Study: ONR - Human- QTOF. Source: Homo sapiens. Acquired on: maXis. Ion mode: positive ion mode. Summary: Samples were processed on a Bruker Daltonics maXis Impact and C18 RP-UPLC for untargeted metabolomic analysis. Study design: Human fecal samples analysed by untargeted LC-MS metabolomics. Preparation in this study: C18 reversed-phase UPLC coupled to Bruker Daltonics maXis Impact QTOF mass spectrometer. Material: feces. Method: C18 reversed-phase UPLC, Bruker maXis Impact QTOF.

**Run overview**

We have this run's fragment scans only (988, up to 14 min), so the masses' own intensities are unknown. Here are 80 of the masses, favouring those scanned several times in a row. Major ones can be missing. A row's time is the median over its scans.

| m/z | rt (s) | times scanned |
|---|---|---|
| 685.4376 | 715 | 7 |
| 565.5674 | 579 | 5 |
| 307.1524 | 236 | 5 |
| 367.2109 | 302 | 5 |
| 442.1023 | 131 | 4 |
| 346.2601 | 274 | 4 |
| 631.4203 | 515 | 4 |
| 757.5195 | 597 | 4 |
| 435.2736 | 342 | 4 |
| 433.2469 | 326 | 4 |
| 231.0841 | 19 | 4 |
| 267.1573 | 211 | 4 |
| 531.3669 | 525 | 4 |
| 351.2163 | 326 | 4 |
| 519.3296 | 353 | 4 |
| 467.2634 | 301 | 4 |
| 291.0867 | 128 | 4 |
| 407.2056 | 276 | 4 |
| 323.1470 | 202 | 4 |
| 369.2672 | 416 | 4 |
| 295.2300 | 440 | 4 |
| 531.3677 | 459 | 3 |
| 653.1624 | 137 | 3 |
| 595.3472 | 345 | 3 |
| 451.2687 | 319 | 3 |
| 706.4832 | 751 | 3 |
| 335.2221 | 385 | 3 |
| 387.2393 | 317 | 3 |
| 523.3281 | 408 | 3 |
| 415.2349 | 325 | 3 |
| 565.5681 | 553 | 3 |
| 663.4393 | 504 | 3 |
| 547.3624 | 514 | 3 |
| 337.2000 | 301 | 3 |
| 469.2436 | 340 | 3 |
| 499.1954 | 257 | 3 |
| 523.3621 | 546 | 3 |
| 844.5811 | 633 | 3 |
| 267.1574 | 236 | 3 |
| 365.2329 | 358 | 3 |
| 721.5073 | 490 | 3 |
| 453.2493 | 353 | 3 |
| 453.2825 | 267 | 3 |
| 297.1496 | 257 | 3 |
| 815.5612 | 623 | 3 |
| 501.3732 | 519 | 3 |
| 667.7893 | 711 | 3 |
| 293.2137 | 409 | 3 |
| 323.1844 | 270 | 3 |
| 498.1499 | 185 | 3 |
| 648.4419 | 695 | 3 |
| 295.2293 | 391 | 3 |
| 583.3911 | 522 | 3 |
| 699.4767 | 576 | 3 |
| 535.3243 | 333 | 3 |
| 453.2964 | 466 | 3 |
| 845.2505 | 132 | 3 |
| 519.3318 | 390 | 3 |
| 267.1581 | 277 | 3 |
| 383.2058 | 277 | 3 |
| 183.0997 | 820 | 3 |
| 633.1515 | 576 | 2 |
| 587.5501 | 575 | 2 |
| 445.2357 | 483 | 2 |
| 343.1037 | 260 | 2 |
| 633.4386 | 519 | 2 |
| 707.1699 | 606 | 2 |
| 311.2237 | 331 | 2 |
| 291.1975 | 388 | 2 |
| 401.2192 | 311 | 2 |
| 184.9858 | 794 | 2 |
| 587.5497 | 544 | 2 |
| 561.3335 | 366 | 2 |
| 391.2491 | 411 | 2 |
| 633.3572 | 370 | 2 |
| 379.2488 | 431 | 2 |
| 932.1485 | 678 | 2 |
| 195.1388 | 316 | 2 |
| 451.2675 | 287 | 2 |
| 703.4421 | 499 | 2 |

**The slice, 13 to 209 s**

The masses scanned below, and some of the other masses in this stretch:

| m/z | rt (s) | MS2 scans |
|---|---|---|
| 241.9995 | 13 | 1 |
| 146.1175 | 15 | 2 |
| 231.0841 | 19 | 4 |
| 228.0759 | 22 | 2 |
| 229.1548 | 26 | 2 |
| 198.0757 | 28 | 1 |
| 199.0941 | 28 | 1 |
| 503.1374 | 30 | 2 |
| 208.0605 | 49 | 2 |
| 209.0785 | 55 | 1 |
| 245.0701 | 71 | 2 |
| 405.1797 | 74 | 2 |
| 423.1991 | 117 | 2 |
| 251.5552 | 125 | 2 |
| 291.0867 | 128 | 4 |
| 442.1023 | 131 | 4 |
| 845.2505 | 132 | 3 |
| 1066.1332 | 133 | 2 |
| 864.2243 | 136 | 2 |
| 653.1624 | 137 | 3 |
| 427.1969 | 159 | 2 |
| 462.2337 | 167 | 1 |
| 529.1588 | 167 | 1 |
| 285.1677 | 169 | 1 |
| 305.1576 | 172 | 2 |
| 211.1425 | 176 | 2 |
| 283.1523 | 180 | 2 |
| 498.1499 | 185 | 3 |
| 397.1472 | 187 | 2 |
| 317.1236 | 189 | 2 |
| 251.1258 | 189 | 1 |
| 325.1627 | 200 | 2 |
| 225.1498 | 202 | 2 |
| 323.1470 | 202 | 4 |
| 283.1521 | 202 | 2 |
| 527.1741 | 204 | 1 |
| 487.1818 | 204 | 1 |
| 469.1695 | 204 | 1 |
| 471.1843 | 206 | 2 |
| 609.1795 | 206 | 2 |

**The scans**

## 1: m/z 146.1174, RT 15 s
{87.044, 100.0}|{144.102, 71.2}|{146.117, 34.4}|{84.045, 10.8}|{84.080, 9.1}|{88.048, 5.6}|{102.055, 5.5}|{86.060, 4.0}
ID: [M]+ of C7H16NO2; best candidate, uncertain: Acetylcholine, CC(=O)OCC[N+](C)(C)C.
Ranked candidates for C7H16NO2 [M]+: Acetylcholine, CC(=O)OCC[N+](C)(C)C (0.55); Deoxycarnitine, C[N+](C)(C)CCCC(=O)O (0.09); other (0.36)
Fragment ions: 146.117 = C7H16NO2+ precursor; 102.055 = C4H8NO2+ (C3H8 lost); 87.044 = C4H7O2+ (C3H9N lost); 86.060 = C4H8NO+ (C3H8O lost); 84.080 = C5H10N+ (C2H6O2 lost); 84.045 = C4H6NO+

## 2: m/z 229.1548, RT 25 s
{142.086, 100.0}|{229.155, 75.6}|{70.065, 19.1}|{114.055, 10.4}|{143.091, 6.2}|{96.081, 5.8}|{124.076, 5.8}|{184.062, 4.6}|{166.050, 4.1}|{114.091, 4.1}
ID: [M]+ of C11H21N2O3; best candidate, uncertain: Tmap, CC(C(=O)N1CCCC1C(=O)[O-])[N+](C)(C)C.
Ranked candidates: Tmap, CC(C(=O)N1CCCC1C(=O)[O-])[N+](C)(C)C as [M]+ (0.68); C[N+](C)(C)CCC(=O)N1CCCC1C(=O)O as [M]+ (in silico) (0.03); other (0.29)
Fragment ions: 229.155 = C11H21N2O3+ precursor; 142.086 = C7H12NO2+ (C4H9NO lost); 124.076 = C7H10NO+ (C4H11NO2 lost); 114.091 = C6H12NO+ (C5H9NO2 lost); 114.055 = C5H8NO2+ (C6H13NO lost); 96.081 = C6H10N+ (C5H11NO3 lost); 70.065 = C4H8N+ (C7H13NO3 lost)

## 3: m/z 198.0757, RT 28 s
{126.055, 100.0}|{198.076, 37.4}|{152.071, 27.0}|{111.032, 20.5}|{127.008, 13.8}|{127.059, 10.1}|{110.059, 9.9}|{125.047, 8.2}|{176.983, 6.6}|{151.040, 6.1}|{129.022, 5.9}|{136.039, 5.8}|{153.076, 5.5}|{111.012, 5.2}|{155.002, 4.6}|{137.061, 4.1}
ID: Tentative composition C9H12NO4+.
Fragment ions: 198.076 = C9H12NO4+ precursor; 152.071 = C8H10NO2+ (CH2O2 lost); 151.040 = C8H7O3+ (CH5NO lost); 137.061 = C8H9O2+ (CH3NO2 lost); 136.039 = C7H6NO2+ (C2H6O2 lost); 126.055 = C6H8NO2+ (C3H4O2 lost); 110.059 = C6H8NO+ (C3H4O3 lost)

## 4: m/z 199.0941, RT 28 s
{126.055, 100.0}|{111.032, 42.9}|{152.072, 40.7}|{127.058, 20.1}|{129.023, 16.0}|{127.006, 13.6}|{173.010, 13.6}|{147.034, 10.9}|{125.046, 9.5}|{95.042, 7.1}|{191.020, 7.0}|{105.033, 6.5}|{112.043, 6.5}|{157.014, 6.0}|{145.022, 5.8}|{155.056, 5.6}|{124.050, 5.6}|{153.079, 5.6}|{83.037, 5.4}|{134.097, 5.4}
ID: Tentative composition C6H11N6O2+. This ion alone may not settle the call.

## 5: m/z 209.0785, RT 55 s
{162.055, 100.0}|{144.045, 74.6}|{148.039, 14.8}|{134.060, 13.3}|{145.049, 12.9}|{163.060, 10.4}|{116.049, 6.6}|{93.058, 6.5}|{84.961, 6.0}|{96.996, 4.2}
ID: Formula: undetermined. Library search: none.

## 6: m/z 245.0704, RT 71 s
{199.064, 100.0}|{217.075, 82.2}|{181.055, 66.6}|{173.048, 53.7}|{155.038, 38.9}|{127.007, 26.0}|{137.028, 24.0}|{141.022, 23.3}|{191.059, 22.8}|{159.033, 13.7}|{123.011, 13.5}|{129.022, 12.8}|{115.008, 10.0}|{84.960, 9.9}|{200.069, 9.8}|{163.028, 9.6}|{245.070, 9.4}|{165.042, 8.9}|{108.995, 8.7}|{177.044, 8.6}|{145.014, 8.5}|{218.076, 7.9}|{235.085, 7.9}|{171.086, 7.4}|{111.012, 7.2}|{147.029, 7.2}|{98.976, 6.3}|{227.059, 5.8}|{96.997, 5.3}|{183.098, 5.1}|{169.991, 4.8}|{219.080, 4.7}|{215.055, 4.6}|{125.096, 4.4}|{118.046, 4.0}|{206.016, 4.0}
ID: Mass differences fit CO to 217.075, CH2O2 to 199.064, CH2O2 + H2O to 181.055. Formula candidates: C8H13N4O3S+, score 0.10. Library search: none.

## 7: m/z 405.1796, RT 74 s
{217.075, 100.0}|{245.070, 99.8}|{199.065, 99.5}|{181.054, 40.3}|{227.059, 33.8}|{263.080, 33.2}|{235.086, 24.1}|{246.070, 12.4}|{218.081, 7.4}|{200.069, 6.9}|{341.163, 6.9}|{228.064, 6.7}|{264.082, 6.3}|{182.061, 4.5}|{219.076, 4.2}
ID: Formula candidates: C19H25N4O6+, score 0.22. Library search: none.

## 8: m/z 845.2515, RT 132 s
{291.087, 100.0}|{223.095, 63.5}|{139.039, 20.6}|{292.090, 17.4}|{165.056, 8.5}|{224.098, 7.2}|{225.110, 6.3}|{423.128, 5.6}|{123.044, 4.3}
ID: Tentative composition C40H45O20+.
Fragment ions: 291.087 = C15H15O6+; 165.056 = C9H9O3+; 139.039 = C7H7O3+; 123.044 = C7H7O2+

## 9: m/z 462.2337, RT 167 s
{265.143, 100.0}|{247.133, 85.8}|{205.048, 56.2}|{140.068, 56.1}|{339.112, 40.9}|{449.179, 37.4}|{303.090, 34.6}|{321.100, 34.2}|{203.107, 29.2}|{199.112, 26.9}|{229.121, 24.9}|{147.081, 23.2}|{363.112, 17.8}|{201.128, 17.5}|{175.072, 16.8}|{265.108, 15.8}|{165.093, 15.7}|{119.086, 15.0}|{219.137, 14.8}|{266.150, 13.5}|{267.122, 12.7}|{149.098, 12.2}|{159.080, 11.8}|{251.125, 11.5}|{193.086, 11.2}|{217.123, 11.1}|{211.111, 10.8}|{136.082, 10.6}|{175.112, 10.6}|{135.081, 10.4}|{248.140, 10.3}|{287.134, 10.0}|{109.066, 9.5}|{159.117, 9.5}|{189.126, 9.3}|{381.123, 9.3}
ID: Tentative composition C21H36NO10+.
Fragment ions: 287.134 = C10H23O9+ (C11H13NO lost); 267.122 = C14H19O5+ (C7H17NO5 lost); 265.143 = C15H21O4+ (C6H15NO6 lost); 247.133 = C15H19O3+; 229.121 = C15H17O2+; 219.137 = C14H19O2+; 217.123 = C14H17O2+; 211.111 = C15H15O+; 203.107 = C13H15O2+; 201.128 = C14H17O+; 199.112 = C14H15O+; 193.086 = C11H13O3+; 175.112 = C12H15O+; 165.093 = C10H13O2+; 159.117 = C12H15+; 159.080 = C11H11O+; 149.098 = C10H13O+; 147.081 = C10H11O+; 135.081 = C9H11O+; 119.086 = C9H11+; 109.066 = C7H9O+

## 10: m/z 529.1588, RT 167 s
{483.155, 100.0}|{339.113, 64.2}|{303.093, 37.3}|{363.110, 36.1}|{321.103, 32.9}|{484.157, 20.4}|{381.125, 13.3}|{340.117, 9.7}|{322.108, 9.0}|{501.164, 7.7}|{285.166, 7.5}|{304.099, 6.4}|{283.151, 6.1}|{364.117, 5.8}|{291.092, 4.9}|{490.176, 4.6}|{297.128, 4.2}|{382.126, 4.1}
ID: Mass differences fit CH2O2 to 483.155. Formula candidates: C23H29O14+, score 0.72. Top candidate: [M+H]+ of C23H28O14. Under C23H29O14+: fragments: 501.164 C22H29O13+, 483.155 C22H27O12+, 363.110 C18H19O8+, 339.113 C16H19O8+, 321.103 C9H21O12+, 303.093 C9H19O11+, 297.128 C22H17O+, 291.092 C8H19O11+. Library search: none.

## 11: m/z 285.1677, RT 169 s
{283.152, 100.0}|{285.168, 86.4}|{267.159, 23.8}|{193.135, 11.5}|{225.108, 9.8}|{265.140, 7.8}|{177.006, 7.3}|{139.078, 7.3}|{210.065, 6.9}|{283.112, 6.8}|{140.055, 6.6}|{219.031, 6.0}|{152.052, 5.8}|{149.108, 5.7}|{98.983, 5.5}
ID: Mass differences fit H2O to 267.159. Formula candidates: C10H25N2O7+, score 0.75. Top candidate: [M+H]+ of C10H24N2O7. Under C10H25N2O7+: assigned ions: 267.159 C10H23N2O6+, 225.108 C7H17N2O6+, 149.108 C9H13N2+, 140.055 C3H10NO5+, 139.078 C8H11O2+. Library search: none.

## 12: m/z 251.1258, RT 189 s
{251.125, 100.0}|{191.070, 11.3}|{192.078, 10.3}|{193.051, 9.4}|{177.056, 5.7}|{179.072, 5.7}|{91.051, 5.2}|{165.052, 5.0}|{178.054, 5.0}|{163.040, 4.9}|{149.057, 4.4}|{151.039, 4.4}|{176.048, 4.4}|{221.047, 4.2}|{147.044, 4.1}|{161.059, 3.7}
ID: Tentative composition C12H20NaO4+. This scan alone may not settle the call.
Fragment ions: 251.125 = C12H20NaO4+ precursor; 191.070 = C9H12NaO3+ (C3H8O lost); 165.052 = C7H10NaO3+ (C5H10O lost); 151.039 = C6H8NaO3+ (C6H12O lost); 149.057 = C7H10NaO2+ (C5H10O2 lost)

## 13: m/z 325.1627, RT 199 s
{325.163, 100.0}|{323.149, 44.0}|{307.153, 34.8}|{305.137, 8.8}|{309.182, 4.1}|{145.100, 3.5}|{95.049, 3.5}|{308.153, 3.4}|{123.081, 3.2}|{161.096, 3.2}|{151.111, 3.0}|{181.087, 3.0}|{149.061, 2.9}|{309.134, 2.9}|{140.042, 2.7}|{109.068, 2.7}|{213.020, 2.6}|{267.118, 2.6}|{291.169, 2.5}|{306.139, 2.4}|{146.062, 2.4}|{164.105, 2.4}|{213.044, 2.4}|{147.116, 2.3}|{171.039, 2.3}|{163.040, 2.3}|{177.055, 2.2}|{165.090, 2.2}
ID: Mass differences fit H2O to 307.153. Formula candidates: C12H25N2O8+, score 0.72. Top candidate: [M+H]+ of C12H24N2O8. Under C12H25N2O8+: fragments: 309.134 C11H21N2O8+, 307.153 C12H23N2O7+, 267.118 C9H19N2O7+, 181.087 C10H13O3+, 177.055 C10H9O3+, 165.090 C10H13O2+, 163.040 C9H7O3+, 161.096 C11H13O+, 151.111 C10H15O+, 149.061 C9H9O2+, 147.116 C11H15+, 146.062 C9H8NO+, 145.100 C11H13+, 123.081 C8H11O+, 95.049 C6H7O+. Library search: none.

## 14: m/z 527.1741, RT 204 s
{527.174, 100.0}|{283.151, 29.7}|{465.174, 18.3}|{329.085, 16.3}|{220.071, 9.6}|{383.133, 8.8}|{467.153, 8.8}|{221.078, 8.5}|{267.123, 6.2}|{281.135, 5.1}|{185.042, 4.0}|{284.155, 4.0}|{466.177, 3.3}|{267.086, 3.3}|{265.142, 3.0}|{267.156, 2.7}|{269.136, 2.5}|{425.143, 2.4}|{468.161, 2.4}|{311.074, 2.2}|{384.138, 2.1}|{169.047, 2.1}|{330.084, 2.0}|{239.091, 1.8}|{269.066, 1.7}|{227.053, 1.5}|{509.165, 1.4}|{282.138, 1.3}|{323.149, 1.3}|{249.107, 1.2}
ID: Ion C22H32NaO13+, likely [M+Na]+ of C22H32O13; structure open.
Ranked candidates for C22H32O13 [M+Na]+: COc1cc(CC(O)CO)ccc1OC1OC(COC(=O)CC(C)(O)CC(=O)O)C(O)C(O)C1O (in silico) (0.10); other (0.90)
Fragment ions: 527.174 = C22H32NaO13+ precursor; 509.165 = C22H30NaO12+ (H2O lost); 467.153 = C20H28NaO11+ (C2H4O2 lost); 465.174 = C21H30NaO10+ (CH2O3 lost); 311.074 = C12H16NaO8+; 267.156 = C13H24NaO4+; 221.078 = C10H14NaO4+; 169.047 = C6H10NaO4+

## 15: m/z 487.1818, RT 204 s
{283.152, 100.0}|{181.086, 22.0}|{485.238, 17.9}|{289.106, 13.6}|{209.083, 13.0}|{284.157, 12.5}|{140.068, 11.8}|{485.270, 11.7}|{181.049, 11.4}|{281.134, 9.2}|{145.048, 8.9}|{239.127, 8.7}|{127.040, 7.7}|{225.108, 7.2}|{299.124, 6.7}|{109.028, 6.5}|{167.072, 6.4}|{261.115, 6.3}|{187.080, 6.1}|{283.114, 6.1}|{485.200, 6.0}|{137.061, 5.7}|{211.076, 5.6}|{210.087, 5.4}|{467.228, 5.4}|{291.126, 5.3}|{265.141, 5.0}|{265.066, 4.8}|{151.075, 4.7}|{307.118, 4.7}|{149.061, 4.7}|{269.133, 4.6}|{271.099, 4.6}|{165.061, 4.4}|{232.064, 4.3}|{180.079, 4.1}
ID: Tentative composition C20H32NaO12+. This ion alone may not settle the call.
Fragment ions: 307.118 = C14H20NaO6+ (C6H12O6 lost); 291.126 = C14H20NaO5+ (C6H12O7 lost); 289.106 = C14H18NaO5+ (C6H14O7 lost); 283.152 = C13H24NaO5+; 283.114 = C12H20NaO6+; 265.141 = C13H22NaO4+; 209.083 = C11H13O4+; 181.049 = C7H10NaO4+; 167.072 = C9H11O3+; 149.061 = C9H9O2+; 145.048 = C4H10NaO4+; 137.061 = C8H9O2+; 127.040 = C6H7O3+

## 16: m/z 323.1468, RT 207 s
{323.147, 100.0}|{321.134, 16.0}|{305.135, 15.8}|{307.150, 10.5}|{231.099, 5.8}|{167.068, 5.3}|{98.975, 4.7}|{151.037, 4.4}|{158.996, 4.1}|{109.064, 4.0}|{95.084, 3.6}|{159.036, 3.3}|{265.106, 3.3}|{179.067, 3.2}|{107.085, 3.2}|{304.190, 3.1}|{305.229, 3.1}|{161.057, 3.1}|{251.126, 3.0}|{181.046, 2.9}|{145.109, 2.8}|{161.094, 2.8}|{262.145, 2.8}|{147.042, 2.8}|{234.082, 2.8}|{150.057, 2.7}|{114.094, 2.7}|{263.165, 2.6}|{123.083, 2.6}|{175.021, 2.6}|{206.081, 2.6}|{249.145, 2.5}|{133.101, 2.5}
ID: Tentative composition C15H24NaO6+. This scan alone may not settle the call.
Fragment ions: 323.147 = C15H24NaO6+ precursor; 305.135 = C15H22NaO5+ (H2O lost); 251.126 = C12H20NaO4+ (C3H4O2 lost); 231.099 = C12H16NaO3+ (C3H8O3 lost); 175.021 = C4H8NaO6+ (C11H16 lost); 167.068 = C7H12NaO3+ (C8H12O3 lost); 161.094 = C9H14NaO+ (C6H10O5 lost); 161.057 = C8H10NaO2+ (C7H14O4 lost); 151.037 = C6H8NaO3+ (C9H16O3 lost); 147.042 = C7H8NaO2+ (C8H16O4 lost); 123.083 = C8H11O+

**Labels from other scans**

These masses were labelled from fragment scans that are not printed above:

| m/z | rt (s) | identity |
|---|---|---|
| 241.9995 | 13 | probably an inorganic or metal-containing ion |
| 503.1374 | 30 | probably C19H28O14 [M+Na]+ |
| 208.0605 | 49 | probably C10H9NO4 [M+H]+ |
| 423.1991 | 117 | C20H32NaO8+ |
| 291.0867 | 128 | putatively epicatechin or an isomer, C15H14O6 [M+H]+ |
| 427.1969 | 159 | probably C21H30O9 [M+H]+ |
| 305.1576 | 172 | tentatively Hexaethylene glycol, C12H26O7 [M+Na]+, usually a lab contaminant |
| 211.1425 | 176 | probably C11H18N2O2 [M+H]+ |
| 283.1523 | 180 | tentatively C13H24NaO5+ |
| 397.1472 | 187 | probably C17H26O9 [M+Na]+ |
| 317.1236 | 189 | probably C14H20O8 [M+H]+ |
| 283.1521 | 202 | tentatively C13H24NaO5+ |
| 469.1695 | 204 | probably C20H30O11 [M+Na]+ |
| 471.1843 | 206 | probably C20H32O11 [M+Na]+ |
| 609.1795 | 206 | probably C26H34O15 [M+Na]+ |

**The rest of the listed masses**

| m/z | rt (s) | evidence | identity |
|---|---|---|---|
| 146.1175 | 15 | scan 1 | tentatively Acetylcholine, C7H16NO2 [M]+ |
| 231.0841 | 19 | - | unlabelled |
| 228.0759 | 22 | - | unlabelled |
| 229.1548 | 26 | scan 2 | tentatively Tmap, C11H21N2O3 [M]+ |
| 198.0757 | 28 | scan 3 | tentatively C9H12NO4+ |
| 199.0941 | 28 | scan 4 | tentatively C6H11N6O2+ |
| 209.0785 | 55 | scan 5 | unlabelled |
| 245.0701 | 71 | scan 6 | unlabelled |
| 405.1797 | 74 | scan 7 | unlabelled |
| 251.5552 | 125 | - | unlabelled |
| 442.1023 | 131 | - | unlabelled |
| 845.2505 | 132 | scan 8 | tentatively C40H45O20+ |
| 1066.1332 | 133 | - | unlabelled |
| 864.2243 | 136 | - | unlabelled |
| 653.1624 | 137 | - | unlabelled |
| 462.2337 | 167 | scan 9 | tentatively C21H36NO10+ |
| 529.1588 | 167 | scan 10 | unlabelled |
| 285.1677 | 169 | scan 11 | unlabelled |
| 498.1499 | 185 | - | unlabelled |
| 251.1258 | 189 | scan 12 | tentatively C12H20NaO4+ |
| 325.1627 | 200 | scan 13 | unlabelled |
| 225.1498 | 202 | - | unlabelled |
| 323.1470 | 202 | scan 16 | tentatively C15H24NaO6+ |
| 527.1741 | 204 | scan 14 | probably C22H32O13 [M+Na]+ |
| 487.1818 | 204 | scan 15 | tentatively C20H32NaO12+ |